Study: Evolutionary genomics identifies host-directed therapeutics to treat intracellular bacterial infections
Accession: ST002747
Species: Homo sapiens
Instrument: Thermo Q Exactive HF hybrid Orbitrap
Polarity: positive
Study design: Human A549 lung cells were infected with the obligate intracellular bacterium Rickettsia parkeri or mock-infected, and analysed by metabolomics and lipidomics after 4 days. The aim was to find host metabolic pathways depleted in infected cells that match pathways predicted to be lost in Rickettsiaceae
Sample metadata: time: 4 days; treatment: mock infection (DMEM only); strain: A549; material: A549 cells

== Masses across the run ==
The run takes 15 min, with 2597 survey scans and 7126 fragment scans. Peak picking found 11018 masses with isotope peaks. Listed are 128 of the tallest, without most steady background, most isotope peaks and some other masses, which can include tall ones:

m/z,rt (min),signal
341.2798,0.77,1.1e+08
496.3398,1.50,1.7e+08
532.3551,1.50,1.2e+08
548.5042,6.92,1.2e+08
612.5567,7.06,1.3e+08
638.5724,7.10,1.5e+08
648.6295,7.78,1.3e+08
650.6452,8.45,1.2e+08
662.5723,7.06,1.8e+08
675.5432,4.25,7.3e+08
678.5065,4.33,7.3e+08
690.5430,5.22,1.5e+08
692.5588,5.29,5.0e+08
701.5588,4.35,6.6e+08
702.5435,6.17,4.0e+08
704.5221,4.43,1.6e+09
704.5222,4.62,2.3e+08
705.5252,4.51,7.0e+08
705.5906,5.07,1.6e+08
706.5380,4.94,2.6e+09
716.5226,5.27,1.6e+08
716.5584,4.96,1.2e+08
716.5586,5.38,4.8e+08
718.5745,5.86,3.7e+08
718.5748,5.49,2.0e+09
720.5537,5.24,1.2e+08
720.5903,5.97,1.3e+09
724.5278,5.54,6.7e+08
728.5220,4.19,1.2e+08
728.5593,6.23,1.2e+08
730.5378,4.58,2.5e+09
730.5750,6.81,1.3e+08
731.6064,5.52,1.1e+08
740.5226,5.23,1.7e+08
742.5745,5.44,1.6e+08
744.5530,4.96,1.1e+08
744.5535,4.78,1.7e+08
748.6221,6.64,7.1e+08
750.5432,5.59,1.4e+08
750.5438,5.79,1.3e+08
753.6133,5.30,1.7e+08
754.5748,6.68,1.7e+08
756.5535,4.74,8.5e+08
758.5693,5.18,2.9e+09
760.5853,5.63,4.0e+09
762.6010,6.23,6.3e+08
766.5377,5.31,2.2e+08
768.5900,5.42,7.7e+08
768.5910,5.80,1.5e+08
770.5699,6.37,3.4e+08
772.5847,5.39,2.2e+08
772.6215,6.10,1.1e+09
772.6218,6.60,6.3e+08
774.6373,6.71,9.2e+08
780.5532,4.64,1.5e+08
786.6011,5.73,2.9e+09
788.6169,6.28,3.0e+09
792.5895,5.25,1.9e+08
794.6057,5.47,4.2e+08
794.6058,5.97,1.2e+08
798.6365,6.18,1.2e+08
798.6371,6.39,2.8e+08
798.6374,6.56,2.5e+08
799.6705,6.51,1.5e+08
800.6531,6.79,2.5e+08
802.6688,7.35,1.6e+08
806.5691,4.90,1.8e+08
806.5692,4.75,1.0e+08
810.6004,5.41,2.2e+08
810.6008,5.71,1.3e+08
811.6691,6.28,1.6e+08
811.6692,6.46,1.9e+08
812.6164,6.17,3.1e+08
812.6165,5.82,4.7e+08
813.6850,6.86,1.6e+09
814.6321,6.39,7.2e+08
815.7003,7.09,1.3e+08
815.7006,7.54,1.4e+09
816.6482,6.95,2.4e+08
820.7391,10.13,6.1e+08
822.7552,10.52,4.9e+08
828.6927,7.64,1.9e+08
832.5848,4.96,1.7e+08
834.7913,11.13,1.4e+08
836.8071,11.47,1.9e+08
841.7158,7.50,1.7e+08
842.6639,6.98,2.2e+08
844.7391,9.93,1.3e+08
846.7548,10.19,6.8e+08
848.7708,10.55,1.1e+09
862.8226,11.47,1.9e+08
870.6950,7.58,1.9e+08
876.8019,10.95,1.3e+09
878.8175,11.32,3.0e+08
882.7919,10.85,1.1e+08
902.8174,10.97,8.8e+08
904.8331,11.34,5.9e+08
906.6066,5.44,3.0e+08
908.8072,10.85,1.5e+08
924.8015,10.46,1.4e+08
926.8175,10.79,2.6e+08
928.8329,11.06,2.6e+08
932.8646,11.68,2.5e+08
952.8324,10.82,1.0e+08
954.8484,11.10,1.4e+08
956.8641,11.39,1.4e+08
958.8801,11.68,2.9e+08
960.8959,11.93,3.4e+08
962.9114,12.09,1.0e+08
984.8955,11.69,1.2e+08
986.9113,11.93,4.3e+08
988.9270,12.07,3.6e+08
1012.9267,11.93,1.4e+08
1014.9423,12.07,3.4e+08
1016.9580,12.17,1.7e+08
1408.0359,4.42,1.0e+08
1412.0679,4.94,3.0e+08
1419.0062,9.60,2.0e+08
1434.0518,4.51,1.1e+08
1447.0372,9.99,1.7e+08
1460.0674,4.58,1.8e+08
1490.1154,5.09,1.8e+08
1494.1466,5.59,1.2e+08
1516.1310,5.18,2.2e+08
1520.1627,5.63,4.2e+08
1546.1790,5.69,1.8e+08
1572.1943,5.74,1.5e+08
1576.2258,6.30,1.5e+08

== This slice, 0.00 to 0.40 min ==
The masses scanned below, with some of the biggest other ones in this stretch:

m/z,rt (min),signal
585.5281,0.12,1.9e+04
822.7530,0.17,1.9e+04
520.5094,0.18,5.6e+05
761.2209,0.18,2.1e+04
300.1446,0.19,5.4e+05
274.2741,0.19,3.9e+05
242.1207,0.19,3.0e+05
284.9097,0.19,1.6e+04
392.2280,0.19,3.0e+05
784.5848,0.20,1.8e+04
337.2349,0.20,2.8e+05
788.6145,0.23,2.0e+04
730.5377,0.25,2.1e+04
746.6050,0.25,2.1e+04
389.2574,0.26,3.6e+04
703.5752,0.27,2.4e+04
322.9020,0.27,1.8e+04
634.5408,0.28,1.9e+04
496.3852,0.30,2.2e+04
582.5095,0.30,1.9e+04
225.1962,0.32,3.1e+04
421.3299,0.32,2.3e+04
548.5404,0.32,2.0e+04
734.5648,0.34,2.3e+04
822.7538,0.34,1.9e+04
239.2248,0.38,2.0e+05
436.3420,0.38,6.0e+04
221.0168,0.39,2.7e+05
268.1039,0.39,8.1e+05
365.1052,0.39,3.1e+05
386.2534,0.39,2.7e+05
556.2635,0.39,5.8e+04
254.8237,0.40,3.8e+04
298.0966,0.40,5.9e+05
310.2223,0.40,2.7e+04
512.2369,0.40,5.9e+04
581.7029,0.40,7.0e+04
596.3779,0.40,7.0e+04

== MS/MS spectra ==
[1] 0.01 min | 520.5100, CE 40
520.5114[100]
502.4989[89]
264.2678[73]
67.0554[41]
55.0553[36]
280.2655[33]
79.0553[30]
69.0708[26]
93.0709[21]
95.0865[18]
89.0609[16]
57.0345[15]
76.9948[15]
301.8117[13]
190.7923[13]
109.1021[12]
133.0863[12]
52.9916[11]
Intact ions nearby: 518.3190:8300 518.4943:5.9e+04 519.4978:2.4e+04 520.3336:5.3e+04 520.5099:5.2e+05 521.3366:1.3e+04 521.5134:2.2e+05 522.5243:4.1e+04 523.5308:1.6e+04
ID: Composition C34H66NO2+; not identified further. Confidence 0.99.
Peaks: 55.0553 = C4H7+; 57.0345 = C3H5O+; 67.0554 = C5H7+; 69.0708 = C5H9+; 79.0553 = C6H7+; 93.0709 = C7H9+; 95.0865 = C7H11+; 109.1021 = C8H13+; 280.2655 = C18H34NO+; 520.5114 = C34H66NO2+ precursor

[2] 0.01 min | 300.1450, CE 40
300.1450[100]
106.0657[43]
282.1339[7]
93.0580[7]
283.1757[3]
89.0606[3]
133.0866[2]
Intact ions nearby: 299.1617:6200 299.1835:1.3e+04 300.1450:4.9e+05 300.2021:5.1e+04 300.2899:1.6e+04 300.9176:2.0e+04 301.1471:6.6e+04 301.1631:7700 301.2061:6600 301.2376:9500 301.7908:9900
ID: Candidate ion formulas, none certain: C14H22NO6+ 0.77. Top candidate: [M+H]+ of C14H21NO6. Assuming C14H22NO6+: assigned product ions: 133.0866 C6H13O3+, 106.0657 C7H8N+, 89.0606 C4H9O2+.

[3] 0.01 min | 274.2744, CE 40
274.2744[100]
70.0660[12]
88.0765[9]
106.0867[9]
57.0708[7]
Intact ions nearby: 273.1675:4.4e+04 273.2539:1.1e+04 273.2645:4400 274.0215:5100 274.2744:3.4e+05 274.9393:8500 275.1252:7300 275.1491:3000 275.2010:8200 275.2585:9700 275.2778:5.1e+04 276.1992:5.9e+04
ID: [M+H]+ of C16H35NO2; a weak lead is Lauryldiethanolamine, CCCCCCCCCCCCN(CCO)CCO or something close to it. Confidence 0.52.
Peaks: 57.0708 = C4H9+; 70.0660 = C4H8N+; 88.0765 = C4H10NO+; 106.0867 = C4H12NO2+; 274.2744 = C16H36NO2+ precursor

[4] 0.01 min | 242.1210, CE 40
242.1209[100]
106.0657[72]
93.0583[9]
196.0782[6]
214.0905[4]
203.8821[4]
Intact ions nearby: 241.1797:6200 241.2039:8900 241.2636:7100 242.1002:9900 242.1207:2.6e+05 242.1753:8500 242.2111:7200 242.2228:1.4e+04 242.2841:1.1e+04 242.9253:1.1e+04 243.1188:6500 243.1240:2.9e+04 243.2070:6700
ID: Candidate ion formulas, none certain: C12H20NO2S+ 0.90. Top candidate: [M+H]+ of C12H19NO2S. Assuming C12H20NO2S+: assigned product ions: 214.0905 C10H16NO2S+, 106.0657 C7H8N+.

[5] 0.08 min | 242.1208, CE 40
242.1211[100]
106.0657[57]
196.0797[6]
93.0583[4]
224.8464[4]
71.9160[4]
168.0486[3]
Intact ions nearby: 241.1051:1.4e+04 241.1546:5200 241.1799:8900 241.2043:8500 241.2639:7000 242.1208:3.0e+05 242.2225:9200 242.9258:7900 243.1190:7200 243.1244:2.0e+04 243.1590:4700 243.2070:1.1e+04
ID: Tentative composition C12H20NO2S+. A better scan would help confirm this. Confidence 0.79.
Peaks: 106.0657 = C7H8N+; 168.0486 = C8H10NOS+; 196.0797 = C10H14NOS+; 242.1211 = C12H20NO2S+ precursor

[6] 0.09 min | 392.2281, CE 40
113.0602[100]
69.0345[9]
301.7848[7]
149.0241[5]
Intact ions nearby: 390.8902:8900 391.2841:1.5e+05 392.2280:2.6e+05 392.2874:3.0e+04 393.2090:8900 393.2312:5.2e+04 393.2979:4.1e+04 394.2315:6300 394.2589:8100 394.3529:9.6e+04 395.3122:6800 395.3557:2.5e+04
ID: [M+NH4]+ of C18H30O8; best candidate, uncertain: C=C(C)C(=O)OCCOCCOCCOCCOCCOC(=O)C(=C)C. Confidence 0.68.
Candidates for C18H30O8 [M+NH4]+, with the chance of each: C=C(C)C(=O)OCCOCCOCCOCCOCCOC(=O)C(=C)C (68%); something else (32%)
Peaks: 69.0345 = C4H5O+; 113.0602 = C6H9O2+; 149.0241 = C8H5O3+

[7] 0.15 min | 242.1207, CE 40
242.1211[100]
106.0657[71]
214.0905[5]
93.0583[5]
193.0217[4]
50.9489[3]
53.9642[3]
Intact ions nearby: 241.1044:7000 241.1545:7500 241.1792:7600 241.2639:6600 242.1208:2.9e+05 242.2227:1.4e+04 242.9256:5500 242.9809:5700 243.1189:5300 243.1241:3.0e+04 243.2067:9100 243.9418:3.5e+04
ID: Tentative composition C12H20NO2S+. A better scan would help confirm this. Confidence 0.79.
Peaks: 106.0657 = C7H8N+; 214.0905 = C10H16NO2S+; 242.1211 = C12H20NO2S+ precursor

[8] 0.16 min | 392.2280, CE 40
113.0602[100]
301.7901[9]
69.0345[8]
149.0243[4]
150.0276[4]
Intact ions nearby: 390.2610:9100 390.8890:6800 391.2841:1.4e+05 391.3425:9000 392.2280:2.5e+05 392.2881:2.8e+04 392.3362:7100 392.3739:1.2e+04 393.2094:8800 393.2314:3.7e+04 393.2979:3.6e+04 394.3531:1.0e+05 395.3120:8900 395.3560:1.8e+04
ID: [M+NH4]+ of C18H30O8; a weak lead is C=C(C)C(=O)OCCOCCOCCOCCOCCOC(=O)C(=C)C or something close to it. Confidence 0.52.
Candidates for C18H30O8 [M+NH4]+, with the chance of each: C=C(C)C(=O)OCCOCCOCCOCCOCCOC(=O)C(=C)C (37%); something else (63%)
Peaks: 69.0345 = C4H5O+; 113.0602 = C6H9O2+; 149.0243 = C8H5O3+

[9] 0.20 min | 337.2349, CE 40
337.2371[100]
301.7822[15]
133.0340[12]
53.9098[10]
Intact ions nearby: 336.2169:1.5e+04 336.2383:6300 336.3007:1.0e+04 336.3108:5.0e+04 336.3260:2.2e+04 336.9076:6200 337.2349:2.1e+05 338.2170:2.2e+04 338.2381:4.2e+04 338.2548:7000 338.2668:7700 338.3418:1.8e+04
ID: Composition C18H34NaO4+; not identified further. Another ion of the same compound would help confirm this.

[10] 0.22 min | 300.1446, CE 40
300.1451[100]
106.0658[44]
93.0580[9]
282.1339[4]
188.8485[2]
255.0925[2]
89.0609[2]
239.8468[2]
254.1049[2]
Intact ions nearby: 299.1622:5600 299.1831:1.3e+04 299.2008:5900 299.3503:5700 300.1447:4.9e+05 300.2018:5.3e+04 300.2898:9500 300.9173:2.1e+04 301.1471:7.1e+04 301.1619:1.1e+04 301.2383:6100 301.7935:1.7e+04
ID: Candidate ion formulas, none certain: C14H22NO6+ 0.83. Top candidate: [M+H]+ of C14H21NO6. Assuming C14H22NO6+: fragment formulas: 106.0658 C7H8N+, 89.0609 C4H9O2+.

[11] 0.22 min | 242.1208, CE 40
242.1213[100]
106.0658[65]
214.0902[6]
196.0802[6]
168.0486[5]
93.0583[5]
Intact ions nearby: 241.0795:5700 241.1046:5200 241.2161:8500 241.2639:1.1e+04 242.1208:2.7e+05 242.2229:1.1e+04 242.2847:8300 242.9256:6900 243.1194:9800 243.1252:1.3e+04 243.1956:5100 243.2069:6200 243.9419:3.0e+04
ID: Ion C12H20NO2S+, likely [M+H]+ of C12H19NO2S; structure open. Confidence 0.73. Class: Benzene and substituted derivatives. A better scan would help confirm this.
Peaks: 106.0658 = C7H8N+; 168.0486 = C8H10NOS+; 196.0802 = C10H14NOS+; 214.0902 = C10H16NO2S+; 242.1213 = C12H20NO2S+ precursor

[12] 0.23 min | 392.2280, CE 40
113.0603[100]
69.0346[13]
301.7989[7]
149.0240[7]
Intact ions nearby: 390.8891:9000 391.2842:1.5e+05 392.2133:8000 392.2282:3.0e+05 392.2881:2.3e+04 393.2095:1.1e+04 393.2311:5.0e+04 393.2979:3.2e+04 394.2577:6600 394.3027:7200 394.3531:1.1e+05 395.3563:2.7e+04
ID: [M+NH4]+ of C18H30O8; a weak lead is C=C(C)C(=O)OCCOCCOCCOCCOCCOC(=O)C(=C)C or something close to it. Confidence 0.52.
Candidates for C18H30O8 [M+NH4]+, with the chance of each: C=C(C)C(=O)OCCOCCOCCOCCOCCOC(=O)C(=C)C (37%); something else (63%)
Peaks: 69.0346 = C4H5O+; 113.0603 = C6H9O2+; 149.0240 = C8H5O3+

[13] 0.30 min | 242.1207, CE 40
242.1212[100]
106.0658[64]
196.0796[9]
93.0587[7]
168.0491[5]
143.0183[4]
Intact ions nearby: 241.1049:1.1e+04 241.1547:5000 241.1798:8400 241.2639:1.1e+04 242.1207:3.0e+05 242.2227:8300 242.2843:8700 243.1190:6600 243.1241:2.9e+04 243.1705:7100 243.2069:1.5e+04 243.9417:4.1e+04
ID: Ion C12H20NO2S+, likely [M+H]+ of C12H19NO2S; structure open. Confidence 0.73. Class: Benzene and substituted derivatives. A better scan would help confirm this.
Peaks: 93.0587 = C6H7N+•; 106.0658 = C7H8N+; 168.0491 = C8H10NOS+; 196.0796 = C10H14NOS+; 242.1212 = C12H20NO2S+ precursor

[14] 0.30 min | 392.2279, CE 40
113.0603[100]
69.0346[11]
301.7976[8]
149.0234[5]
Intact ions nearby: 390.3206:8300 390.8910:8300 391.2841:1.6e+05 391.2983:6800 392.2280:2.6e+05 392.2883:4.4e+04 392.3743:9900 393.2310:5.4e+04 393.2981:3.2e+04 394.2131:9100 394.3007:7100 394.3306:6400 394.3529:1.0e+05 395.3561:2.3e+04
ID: [M+NH4]+ of C18H30O8; a weak lead is C=C(C)C(=O)OCCOCCOCCOCCOCCOC(=O)C(=C)C or something close to it. Confidence 0.52.
Candidates for C18H30O8 [M+NH4]+, with the chance of each: C=C(C)C(=O)OCCOCCOCCOCCOCCOC(=O)C(=C)C (37%); something else (63%)
Peaks: 69.0346 = C4H5O+; 113.0603 = C6H9O2+; 149.0234 = C8H5O3+

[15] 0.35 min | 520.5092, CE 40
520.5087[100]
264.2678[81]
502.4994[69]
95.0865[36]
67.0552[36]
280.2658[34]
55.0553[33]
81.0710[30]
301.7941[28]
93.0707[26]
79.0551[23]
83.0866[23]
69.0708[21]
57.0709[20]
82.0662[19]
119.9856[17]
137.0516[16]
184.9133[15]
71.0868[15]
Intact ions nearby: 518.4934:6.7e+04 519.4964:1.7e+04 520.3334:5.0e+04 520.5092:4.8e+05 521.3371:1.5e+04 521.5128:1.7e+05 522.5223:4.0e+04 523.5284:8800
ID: By mass alone: 95.0865 C7H11+, 93.0707 C7H9+, 83.0866 C6H11+, 79.0551 C6H7+, 69.0708 C5H9+, 67.0552 C5H7+.

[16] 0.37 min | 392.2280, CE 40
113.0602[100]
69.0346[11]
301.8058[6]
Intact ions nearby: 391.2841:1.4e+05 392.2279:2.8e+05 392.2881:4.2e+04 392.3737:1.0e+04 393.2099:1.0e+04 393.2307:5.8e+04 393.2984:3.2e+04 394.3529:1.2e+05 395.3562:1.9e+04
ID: [M+NH4]+ of C18H30O8; a weak lead is C=C(C)C(=O)OCCOCCOCCOCCOCCOC(=O)C(=C)C or something close to it. Confidence 0.52.
Candidates for C18H30O8 [M+NH4]+, with the chance of each: C=C(C)C(=O)OCCOCCOCCOCCOCCOC(=O)C(=C)C (37%); something else (63%)
Peaks: 69.0346 = C4H5O+; 113.0602 = C6H9O2+

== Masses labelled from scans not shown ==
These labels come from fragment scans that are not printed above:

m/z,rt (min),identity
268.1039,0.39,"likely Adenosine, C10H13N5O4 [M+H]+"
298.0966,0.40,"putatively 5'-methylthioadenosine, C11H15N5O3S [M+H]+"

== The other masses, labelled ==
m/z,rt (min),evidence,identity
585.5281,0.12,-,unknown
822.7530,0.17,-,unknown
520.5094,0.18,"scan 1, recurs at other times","C34H66NO2+ (perhaps background, or a peak's tail)"
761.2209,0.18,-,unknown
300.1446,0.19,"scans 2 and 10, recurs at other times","unknown (perhaps background, or a peak's tail)"
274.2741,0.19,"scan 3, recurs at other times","tentatively Lauryldiethanolamine or an isomer, C16H35NO2 [M+H]+, usually a lab contaminant (perhaps background, or a peak's tail)"
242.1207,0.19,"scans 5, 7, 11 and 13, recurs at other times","probably C12H19NO2S [M+H]+ (perhaps background, or a peak's tail)"
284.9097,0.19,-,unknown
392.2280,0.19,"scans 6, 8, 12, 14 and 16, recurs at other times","tentatively C=C(C)C(=O)OCCOCCOCCOCCOCCOC(=O)C(=C)C, C18H30O8 [M+NH4]+, usually a lab contaminant (perhaps background, or a peak's tail)"
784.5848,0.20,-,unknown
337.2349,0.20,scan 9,probably C18H34NaO4+
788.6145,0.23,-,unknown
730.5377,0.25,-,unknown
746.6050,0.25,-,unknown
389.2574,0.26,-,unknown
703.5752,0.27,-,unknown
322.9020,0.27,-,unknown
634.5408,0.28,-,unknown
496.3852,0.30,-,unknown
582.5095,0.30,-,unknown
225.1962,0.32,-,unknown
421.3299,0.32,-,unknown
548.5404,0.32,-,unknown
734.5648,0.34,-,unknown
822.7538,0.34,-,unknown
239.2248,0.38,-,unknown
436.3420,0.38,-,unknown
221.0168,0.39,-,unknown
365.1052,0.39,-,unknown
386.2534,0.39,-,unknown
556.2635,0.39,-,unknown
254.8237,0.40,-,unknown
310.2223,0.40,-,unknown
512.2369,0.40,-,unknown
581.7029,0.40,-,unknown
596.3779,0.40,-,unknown